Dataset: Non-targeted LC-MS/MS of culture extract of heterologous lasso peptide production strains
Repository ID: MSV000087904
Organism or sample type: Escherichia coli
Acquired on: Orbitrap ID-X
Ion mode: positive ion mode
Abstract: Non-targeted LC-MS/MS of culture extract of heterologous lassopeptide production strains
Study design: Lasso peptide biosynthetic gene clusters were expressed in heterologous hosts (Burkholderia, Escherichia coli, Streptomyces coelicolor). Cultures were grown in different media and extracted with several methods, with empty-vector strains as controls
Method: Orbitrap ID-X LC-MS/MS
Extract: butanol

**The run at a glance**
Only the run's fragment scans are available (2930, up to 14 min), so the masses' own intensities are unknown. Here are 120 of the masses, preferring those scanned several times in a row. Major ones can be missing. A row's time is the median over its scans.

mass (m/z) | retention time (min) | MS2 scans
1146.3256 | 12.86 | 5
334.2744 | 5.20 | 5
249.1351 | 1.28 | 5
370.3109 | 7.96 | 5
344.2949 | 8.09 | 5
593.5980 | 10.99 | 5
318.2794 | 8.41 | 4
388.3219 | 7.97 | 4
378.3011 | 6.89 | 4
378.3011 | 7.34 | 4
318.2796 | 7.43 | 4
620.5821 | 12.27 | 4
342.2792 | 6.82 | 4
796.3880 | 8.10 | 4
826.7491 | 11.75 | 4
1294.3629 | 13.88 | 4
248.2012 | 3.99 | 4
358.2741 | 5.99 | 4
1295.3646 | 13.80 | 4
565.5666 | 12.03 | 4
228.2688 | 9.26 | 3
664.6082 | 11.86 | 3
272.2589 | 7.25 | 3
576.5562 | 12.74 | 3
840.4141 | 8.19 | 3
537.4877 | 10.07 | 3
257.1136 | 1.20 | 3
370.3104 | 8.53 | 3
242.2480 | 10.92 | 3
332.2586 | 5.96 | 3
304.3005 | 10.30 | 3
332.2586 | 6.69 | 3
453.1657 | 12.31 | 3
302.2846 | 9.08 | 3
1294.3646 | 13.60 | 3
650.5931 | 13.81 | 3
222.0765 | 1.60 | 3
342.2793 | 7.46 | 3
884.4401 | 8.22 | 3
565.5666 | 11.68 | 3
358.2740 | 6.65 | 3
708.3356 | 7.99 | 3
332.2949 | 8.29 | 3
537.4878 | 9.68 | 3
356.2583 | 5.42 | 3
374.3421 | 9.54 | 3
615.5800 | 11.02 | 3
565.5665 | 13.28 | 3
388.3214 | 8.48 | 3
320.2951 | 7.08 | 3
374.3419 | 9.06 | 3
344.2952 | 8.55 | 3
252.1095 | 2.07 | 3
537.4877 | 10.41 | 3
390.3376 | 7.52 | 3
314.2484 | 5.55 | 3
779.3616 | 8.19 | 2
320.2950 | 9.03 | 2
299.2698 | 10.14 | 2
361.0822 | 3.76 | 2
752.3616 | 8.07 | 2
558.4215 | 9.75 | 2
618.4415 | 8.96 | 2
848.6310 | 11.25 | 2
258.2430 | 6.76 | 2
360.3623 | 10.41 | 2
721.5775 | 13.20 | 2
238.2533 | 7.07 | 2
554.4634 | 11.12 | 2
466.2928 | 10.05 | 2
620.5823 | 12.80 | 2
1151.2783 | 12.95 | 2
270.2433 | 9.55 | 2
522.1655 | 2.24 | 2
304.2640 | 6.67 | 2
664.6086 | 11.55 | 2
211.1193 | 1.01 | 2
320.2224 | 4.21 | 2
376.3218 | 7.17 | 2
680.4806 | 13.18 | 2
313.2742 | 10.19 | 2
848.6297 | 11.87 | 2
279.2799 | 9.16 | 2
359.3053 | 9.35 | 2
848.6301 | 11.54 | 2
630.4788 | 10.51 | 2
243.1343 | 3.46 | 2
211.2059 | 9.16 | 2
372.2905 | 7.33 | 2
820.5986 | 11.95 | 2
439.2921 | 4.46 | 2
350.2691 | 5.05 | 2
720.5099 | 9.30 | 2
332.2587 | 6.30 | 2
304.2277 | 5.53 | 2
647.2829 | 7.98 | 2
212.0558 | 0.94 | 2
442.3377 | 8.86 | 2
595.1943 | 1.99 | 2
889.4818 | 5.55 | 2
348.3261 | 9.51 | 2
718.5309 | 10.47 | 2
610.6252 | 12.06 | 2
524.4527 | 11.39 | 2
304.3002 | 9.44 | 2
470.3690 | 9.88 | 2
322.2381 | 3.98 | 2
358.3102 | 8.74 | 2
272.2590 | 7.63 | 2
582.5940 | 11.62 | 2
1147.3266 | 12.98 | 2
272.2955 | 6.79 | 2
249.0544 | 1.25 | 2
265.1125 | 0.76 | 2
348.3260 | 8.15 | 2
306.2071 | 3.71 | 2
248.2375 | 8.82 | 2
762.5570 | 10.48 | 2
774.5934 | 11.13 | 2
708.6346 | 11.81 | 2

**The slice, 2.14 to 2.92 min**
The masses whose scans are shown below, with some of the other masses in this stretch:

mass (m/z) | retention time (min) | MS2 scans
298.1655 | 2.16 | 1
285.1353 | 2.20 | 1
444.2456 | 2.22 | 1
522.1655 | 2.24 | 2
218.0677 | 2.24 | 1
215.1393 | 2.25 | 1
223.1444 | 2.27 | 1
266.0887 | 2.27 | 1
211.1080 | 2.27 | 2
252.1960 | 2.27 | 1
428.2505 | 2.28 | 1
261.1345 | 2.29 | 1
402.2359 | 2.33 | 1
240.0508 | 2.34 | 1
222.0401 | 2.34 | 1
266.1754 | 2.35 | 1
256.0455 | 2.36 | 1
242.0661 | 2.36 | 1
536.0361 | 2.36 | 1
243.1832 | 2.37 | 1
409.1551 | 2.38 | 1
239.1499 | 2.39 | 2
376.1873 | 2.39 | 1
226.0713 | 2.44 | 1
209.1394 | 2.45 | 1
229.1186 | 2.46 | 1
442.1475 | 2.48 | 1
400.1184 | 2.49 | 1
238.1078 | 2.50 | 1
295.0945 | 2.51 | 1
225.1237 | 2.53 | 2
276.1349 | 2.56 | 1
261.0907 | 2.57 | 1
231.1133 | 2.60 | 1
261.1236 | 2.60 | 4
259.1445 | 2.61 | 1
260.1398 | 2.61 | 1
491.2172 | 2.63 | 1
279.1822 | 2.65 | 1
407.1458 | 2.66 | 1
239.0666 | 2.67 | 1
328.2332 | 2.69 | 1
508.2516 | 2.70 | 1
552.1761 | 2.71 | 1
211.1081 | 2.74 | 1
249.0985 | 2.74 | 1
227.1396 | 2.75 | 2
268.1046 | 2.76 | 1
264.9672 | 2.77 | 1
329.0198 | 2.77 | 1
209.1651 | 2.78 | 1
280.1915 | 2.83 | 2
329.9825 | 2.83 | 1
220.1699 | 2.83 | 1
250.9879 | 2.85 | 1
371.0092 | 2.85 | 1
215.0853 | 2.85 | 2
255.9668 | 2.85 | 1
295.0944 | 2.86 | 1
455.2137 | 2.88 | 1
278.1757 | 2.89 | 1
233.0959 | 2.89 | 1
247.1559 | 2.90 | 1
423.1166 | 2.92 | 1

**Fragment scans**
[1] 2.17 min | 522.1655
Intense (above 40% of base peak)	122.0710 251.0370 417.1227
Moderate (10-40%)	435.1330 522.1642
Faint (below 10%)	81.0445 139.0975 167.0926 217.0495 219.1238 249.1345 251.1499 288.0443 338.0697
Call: Candidate ion formulas, none certain: C22H28N5O8S+ 0.17. By mass alone: 167.0926 C7H11N4O+, 122.0710 C6H8N3+.

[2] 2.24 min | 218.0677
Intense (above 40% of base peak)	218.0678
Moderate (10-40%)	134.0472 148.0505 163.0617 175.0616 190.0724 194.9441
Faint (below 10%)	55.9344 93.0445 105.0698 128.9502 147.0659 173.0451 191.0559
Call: Ion C9H8N5O2+, likely [M+H]+ of C9H7N5O2; structure open.
Assigned peaks:
  93.0445 C5H5N2+
  134.0472 C7H6N2O+•
  147.0659 C7H7N4+
  148.0505 C7H6N3O+
  163.0617 C7H7N4O+
  173.0451 C8H5N4O+
  175.0616 C8H7N4O+
  190.0724 C8H8N5O+
  191.0559 C8H7N4O2+
  218.0678 precursor

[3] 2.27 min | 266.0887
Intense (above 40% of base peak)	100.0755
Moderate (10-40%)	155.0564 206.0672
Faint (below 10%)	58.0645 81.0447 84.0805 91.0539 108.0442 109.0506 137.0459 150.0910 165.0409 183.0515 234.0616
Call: Tentative composition C10H12N5O4+.

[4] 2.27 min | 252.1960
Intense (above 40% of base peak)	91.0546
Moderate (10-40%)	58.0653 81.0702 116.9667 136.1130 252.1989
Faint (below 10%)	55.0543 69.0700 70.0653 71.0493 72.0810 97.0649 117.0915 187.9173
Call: Ion C15H26NO2+, likely [M]+ of C15H26NO2; structure open.
Ranked candidates for C15H26NO2 [M]+:
  C[N+](C)(CCCCC(O)CO)Cc1ccccc1 (in silico): 0.20
  other: 0.80
Assigned peaks:
  58.0653 C3H8N+
  69.0700 C5H9+
  70.0653 C4H8N+
  72.0810 C4H10N+
  81.0702 C6H9+
  91.0546 C7H7+
  97.0649 C6H9O+
  117.0915 C6H13O2+

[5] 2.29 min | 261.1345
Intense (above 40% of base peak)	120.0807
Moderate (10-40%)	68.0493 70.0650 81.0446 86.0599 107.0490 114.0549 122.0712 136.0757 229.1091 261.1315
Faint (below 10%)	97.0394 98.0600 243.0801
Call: Candidate ion formulas, none certain: C13H17N4O2+ 0.15. By mass alone: 136.0757 C8H10NO+, 122.0712 C6H8N3+, 120.0807 C8H10N+, 114.0549 C5H8NO2+, 98.0600 C5H8NO+, 97.0394 C4H5N2O+, 86.0599 C4H8NO+, 81.0446 C4H5N2+, 70.0650 C4H8N+, 68.0493 C4H6N+. Possible markers: 136.0757 (tyrosine immonium), 120.0807 (phenylalanine immonium), 70.0650 (proline immonium).

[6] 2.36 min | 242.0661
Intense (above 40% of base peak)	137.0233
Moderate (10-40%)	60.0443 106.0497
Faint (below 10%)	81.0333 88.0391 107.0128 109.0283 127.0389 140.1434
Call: Tentatively N-(2,3-Dihydroxybenzoyl)-serine, O=C(NC(CO)C(=O)O)c1cccc(O)c1O (C10H11NO6, [M+H]+). Likely class: Carboxylic acids and derivatives.
Ranked candidates for C10H11NO6 [M+H]+:
  N-(2,3-Dihydroxybenzoyl)-serine, O=C(NC(CO)C(=O)O)c1cccc(O)c1O: 0.52
  2-[(2,4-dihydroxybenzoyl)amino]-3-hydroxypropanoic acid, O=C(NC(CO)C(=O)O)c1ccc(O)cc1O: 0.14
  2-[(2,6-dihydroxybenzoyl)amino]-3-hydroxypropanoic acid, O=C(NC(CO)C(=O)O)c1c(O)cccc1O: 0.07
  other: 0.27
Assigned peaks:
  60.0443 C2H6NO+
  88.0391 C3H6NO2+
  106.0497 C3H8NO3+
  137.0233 C7H5O3+

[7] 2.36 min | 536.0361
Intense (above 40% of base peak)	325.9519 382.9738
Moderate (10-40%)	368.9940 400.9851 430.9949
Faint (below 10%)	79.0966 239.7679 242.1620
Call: Likely inorganic or metal-containing ion.

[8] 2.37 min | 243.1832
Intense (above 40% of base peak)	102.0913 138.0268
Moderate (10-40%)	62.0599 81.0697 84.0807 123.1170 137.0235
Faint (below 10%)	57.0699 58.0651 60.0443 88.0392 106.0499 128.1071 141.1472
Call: By mass alone: 123.1170 C9H15+, 102.0913 C5H12NO+, 88.0392 C3H6NO2+, 84.0807 C5H10N+, 81.0697 C6H9+, 62.0599 C2H8NO+, 60.0443 C2H6NO+.

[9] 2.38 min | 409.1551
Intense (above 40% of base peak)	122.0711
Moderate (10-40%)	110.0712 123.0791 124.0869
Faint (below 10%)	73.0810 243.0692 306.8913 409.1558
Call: Candidate ion formulas, none certain: C18H25N4O5S+ 0.11. By mass alone: 124.0869 C6H10N3+, 122.0711 C6H8N3+, 110.0712 C5H8N3+.

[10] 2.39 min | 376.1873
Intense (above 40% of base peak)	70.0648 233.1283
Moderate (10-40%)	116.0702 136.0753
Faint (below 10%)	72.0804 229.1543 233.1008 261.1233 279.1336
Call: [M+H]+ of C19H25N3O5; a weak lead is Pro-Tyr-Pro, O=C(NC(Cc1ccc(O)cc1)C(=O)N1CCCC1C(=O)O)C1CCCN1 or something close to it.
Assigned peaks:
  70.0648 C4H8N+
  116.0702 C5H10NO2+
  136.0753 C8H10NO+
  233.1283 C13H17N2O2+
  261.1233 C14H17N2O3+
  279.1336 C14H19N2O4+

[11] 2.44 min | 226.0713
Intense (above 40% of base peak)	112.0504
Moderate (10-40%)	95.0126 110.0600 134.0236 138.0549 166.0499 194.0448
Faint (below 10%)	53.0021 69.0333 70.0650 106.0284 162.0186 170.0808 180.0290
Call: Tentative composition C10H12NO5+. The call may need more than this one scan.
Ranked candidates for C10H11NO5 [M+H]+:
  HDMBOA, COc1ccc2c(c1)OC(O)C(=O)N2OC: 0.47
  other: 0.53
Assigned peaks:
  53.0021 C3HO+
  69.0333 C4H5O+
  70.0650 C4H8N+
  95.0126 C5H3O2+
  106.0284 C6H4NO+
  110.0600 C6H8NO+
  134.0236 C7H4NO2+
  138.0549 C7H8NO2+
  166.0499 C8H8NO3+
  170.0808 C8H12NO3+
  180.0290 C8H6NO4+
  194.0448 C9H8NO4+

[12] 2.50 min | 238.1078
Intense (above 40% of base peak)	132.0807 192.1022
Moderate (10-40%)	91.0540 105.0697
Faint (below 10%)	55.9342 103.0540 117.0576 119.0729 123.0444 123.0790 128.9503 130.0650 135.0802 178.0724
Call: [M+H]+ of C12H15NO4; a weak lead is 2-[(2-methoxyacetyl)amino]-3-phenylpropanoic acid, COCC(=O)NC(Cc1ccccc1)C(=O)O or something close to it. Likely class: Carboxylic acids and derivatives.
Ranked candidates for C12H15NO4 [M+H]+:
  2-[(2-methoxyacetyl)amino]-3-phenylpropanoic acid, COCC(=O)NC(Cc1ccccc1)C(=O)O: 0.27
  N-lactoyl-phenylalanine, CC(O)C(=O)NC(Cc1ccccc1)C(=O)O: 0.05
  other: 0.68
Assigned peaks:
  91.0540 C7H7+
  103.0540 C8H7+
  105.0697 C8H9+
  123.0444 C7H7O2+
  130.0650 C9H8N+
  132.0807 C9H10N+
  135.0802 C9H11O+
  192.1022 C11H14NO2+

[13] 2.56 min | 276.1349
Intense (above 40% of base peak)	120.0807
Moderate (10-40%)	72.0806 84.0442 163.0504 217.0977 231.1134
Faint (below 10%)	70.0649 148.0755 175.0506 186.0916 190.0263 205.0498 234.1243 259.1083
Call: [M+H]+ of C14H17N3O3; a weak lead is tryptophylalanine, CC(NC(=O)C(N)Cc1c[nH]c2ccccc12)C(=O)O or something close to it. Likely class: Carboxylic acids and derivatives. A better scan would help confirm this.
Assigned peaks:
  72.0806 C4H10N+
  84.0442 C4H6NO+
  120.0807 C8H10N+
  148.0755 C9H10NO+
  163.0504 C8H7N2O2+
  186.0916 C12H12NO+
  217.0977 C12H13N2O2+
  231.1134 C13H15N2O2+
  234.1243 C12H16N3O2+
  259.1083 C14H15N2O3+

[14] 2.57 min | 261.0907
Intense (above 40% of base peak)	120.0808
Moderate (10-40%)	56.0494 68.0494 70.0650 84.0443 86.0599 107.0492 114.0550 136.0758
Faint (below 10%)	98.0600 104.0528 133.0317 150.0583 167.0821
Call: Tentative composition C10H17N2O4S+.
Assigned peaks:
  56.0494 C3H6N+
  68.0494 C4H6N+
  70.0650 C4H8N+
  84.0443 C4H6NO+
  86.0599 C4H8NO+
  98.0600 C5H8NO+
  104.0528 C4H10NS+
  107.0492 C7H7O+
  114.0550 C5H8NO2+
  120.0808 C8H10N+
  133.0317 C5H9O2S+
  136.0758 C8H10NO+
  150.0583 C5H12NO2S+
  167.0821 C8H11N2O2+

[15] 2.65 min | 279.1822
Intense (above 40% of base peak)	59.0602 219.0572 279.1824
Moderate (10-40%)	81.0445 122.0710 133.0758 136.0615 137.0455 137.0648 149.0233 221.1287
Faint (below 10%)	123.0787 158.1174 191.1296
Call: By mass alone: 158.1174 C8H16NO2+, 137.0455 C5H5N4O+, 133.0758 C8H9N2+, 122.0710 C6H8N3+, 81.0445 C4H5N2+, 59.0602 C2H7N2+.

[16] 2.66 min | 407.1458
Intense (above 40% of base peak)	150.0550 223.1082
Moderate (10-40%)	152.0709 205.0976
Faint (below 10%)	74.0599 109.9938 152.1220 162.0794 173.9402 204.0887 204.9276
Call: Candidate ion formulas, none certain: C19H23N2O8+ 0.72. Top candidate: [M+H]+ of C19H22N2O8. Under C19H23N2O8+: assigned product ions: 223.1082 C11H15N2O3+, 205.0976 C11H13N2O2+, 152.0709 C8H10NO2+, 150.0550 C8H8NO2+, 74.0599 C3H8NO+.

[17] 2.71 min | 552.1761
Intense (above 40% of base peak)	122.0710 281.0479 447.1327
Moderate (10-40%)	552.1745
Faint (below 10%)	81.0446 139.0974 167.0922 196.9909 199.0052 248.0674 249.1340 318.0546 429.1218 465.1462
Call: Candidate ion formulas, none certain: C23H30N5O9S+ 0.08. By mass alone: 167.0922 C7H11N4O+, 139.0974 C6H11N4+, 122.0710 C6H8N3+.

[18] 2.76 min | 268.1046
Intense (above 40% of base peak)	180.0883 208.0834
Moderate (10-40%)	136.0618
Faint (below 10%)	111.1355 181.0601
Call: Ion C10H14N5O4+, likely [M+H]+ of C10H13N5O4; structure open.
Ranked candidates for C10H13N5O4 [M+H]+:
  methyl (2R,3R)-4-(6-aminopurin-9-yl)-2,3-dihydroxybutanoate, COC(=O)C(O)C(O)Cn1cnc2c(N)ncnc21: 0.07
  Adenosine, Nc1ncnc2c1ncn2C1OC(CO)C(O)C1O: 0.05
  CN1CC(C(=O)C(O)CO)=Nc2c1[nH]c(N)nc2=O (in silico): 0.03
  other: 0.85
Assigned peaks:
  136.0618 C5H6N5+
  180.0883 C7H10N5O+
  181.0601 C8H9N2O3+
  208.0834 C8H10N5O2+

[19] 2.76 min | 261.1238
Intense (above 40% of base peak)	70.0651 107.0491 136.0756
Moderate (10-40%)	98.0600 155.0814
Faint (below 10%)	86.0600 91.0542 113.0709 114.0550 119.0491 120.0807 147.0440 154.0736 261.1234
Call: Putatively cyclo(tyrosyl-prolyl) (C14H16N2O3, [M+H]+): O=C1C(Cc2ccc(O)cc2)N=C(O)C2CCCN12. Class: Organic acids and derivatives > Carboxylic acids and derivatives.
Assigned peaks:
  70.0651 C4H8N+ pyrrolinium (proline/pyrrolidine immonium)
  98.0600 C5H8NO+
  107.0491 C7H7O+ hydroxybenzyl
  113.0709 C5H9N2O+
  119.0491 C8H7O+
  136.0756 C8H10NO+ tyrosine immonium
  147.0440 C9H7O2+
  155.0814 C7H11N2O2+ from *C1N=C(O)C2CCCN2C1=O
  261.1234 precursor

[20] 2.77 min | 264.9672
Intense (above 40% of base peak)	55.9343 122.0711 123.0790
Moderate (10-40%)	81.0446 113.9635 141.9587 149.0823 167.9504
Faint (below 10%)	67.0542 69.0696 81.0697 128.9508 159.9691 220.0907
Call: Unassigned.

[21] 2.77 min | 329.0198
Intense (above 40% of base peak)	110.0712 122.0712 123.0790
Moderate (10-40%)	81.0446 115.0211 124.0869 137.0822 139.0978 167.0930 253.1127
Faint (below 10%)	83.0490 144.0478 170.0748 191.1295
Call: By mass alone: 124.0869 C6H10N3+, 122.0712 C6H8N3+, 110.0712 C5H8N3+, 83.0490 C5H7O+, 81.0446 C4H5N2+. Possible markers: 110.0712 (histidine immonium).

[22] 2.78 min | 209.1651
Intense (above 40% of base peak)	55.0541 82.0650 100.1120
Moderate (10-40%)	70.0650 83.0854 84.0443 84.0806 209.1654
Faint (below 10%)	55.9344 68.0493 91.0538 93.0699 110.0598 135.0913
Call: Ion formula C12H21N2O+; adduct and structure open.
Assigned peaks:
  55.0541 C4H7+
  68.0493 C4H6N+
  70.0650 C4H8N+
  82.0650 C5H8N+
  83.0854 C6H11+
  84.0443 C4H6NO+
  84.0806 C5H10N+
  91.0538 C7H7+
  93.0699 C7H9+
  100.1120 C6H14N+
  110.0598 C6H8NO+
  135.0913 C8H11N2+
  209.1654 precursor

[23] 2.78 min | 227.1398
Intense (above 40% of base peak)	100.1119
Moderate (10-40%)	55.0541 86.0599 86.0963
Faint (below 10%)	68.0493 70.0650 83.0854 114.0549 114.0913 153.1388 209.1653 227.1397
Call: Ion C11H19N2O3+, likely [M+H]+ of C11H18N2O3; structure open. Likely class: Carboxylic acids and derivatives.
Ranked candidates for C11H18N2O3 [M+H]+:
  CCC(C)C(NC(=O)C1CC=CN1)C(=O)O (in silico): 0.11
  other: 0.89
Assigned peaks:
  55.0541 C4H7+
  68.0493 C4H6N+
  83.0854 C6H11+
  86.0599 C4H8NO+
  86.0963 C5H12N+
  100.1119 C6H14N+
  114.0549 C5H8NO2+
  227.1397 precursor

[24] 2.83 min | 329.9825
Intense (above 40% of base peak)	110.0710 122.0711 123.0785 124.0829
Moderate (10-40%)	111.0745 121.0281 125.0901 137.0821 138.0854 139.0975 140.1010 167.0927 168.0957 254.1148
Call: By mass alone: 122.0711 C6H8N3+, 110.0710 C5H8N3+. Possible markers: 110.0710 (histidine immonium).

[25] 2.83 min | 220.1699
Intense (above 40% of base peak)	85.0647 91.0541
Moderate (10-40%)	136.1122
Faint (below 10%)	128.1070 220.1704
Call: Ion formula C14H22NO+; adduct and structure open. Likely class: Benzene and substituted derivatives.
Ranked candidates:
  CC(=O)CCC[N+](C)(C)Cc1ccccc1 as [M]+ (in silico): 0.14
  5-[benzyl(ethyl)amino]pentan-2-one, CCN(CCCC(C)=O)Cc1ccccc1 as [M+H]+: 0.12
  other: 0.74
Assigned peaks:
  85.0647 C5H9O+
  91.0541 C7H7+
  136.1122 C9H14N+
  220.1704 precursor

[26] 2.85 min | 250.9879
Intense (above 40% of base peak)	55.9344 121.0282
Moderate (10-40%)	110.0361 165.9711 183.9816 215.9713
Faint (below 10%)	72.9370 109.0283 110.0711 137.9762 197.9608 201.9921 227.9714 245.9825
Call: Likely inorganic or metal-containing ion.

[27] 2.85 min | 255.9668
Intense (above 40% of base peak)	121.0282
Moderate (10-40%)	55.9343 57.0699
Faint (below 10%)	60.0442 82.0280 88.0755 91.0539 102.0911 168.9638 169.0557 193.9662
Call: Not annotated.

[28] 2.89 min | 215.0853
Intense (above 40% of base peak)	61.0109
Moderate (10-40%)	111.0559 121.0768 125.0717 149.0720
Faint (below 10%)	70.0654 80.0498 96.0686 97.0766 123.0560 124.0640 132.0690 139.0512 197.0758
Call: Ion C9H15N2O2S+, likely [M+H]+ of C9H14N2O2S; structure open.
Assigned peaks:
  61.0109 C2H5S+
  70.0654 C4H8N+
  80.0498 C5H6N+
  97.0766 C5H9N2+
  111.0559 C5H7N2O+
  121.0768 C7H9N2+
  125.0717 C6H9N2O+

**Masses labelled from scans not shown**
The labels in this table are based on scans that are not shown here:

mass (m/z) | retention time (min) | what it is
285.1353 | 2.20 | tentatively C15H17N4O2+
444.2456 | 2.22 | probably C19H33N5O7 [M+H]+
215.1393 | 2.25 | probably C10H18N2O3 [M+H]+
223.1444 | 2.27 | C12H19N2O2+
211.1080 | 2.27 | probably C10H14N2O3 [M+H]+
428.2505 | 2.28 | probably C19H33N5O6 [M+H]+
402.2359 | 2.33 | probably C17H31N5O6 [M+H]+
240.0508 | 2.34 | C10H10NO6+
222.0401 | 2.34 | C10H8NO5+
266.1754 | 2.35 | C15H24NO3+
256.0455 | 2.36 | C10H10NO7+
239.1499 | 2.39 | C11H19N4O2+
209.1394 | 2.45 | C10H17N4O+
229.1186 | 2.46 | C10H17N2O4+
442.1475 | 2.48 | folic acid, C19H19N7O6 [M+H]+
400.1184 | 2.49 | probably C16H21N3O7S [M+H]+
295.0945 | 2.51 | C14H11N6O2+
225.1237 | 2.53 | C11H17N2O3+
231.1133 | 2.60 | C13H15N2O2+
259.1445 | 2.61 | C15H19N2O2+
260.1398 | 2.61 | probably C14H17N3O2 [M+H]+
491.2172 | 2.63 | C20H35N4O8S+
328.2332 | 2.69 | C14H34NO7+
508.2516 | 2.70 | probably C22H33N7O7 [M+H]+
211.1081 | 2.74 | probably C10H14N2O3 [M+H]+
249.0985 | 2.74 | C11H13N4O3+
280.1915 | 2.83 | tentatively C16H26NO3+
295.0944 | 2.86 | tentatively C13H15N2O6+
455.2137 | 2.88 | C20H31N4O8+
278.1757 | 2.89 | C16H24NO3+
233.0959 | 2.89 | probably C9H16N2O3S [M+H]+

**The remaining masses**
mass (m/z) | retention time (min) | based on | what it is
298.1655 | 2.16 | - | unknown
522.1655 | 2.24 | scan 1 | unknown
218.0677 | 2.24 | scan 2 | probably C9H7N5O2 [M+H]+
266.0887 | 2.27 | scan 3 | tentatively C10H12N5O4+
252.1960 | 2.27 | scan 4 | probably C15H26NO2 [M]+
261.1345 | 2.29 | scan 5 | unknown
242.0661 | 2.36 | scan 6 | tentatively N-(2,3-Dihydroxybenzoyl)-serine, C10H11NO6 [M+H]+
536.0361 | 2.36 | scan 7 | probably an inorganic or metal-containing ion
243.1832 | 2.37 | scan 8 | unknown
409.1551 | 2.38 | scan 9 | unknown
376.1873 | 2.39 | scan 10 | tentatively Pro-Tyr-Pro or an isomer, C19H25N3O5 [M+H]+
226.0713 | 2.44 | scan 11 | tentatively C10H12NO5+
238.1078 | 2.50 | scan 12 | tentatively 2-[(2-methoxyacetyl)amino]-3-phenylpropanoic acid or an isomer, C12H15NO4 [M+H]+
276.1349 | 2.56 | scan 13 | tentatively tryptophylalanine or an isomer, C14H17N3O3 [M+H]+
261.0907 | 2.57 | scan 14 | tentatively C10H17N2O4S+
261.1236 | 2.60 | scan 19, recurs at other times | putatively cyclo(tyrosyl-prolyl), C14H16N2O3 [M+H]+ (perhaps background, or a peak's tail)
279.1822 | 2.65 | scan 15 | unknown
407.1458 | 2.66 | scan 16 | unknown
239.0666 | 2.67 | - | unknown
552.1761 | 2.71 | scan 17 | unknown
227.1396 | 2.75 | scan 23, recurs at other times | probably C11H18N2O3 [M+H]+ (perhaps background, or a peak's tail)
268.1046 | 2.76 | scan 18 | probably C10H13N5O4 [M+H]+
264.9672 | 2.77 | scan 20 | unknown
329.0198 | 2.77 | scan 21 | unknown
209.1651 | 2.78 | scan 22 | C12H21N2O+
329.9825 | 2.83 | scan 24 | unknown
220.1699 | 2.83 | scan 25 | C14H22NO+
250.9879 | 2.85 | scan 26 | probably an inorganic or metal-containing ion
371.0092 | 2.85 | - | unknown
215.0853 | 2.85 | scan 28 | probably C9H14N2O2S [M+H]+
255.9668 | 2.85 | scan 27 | unknown
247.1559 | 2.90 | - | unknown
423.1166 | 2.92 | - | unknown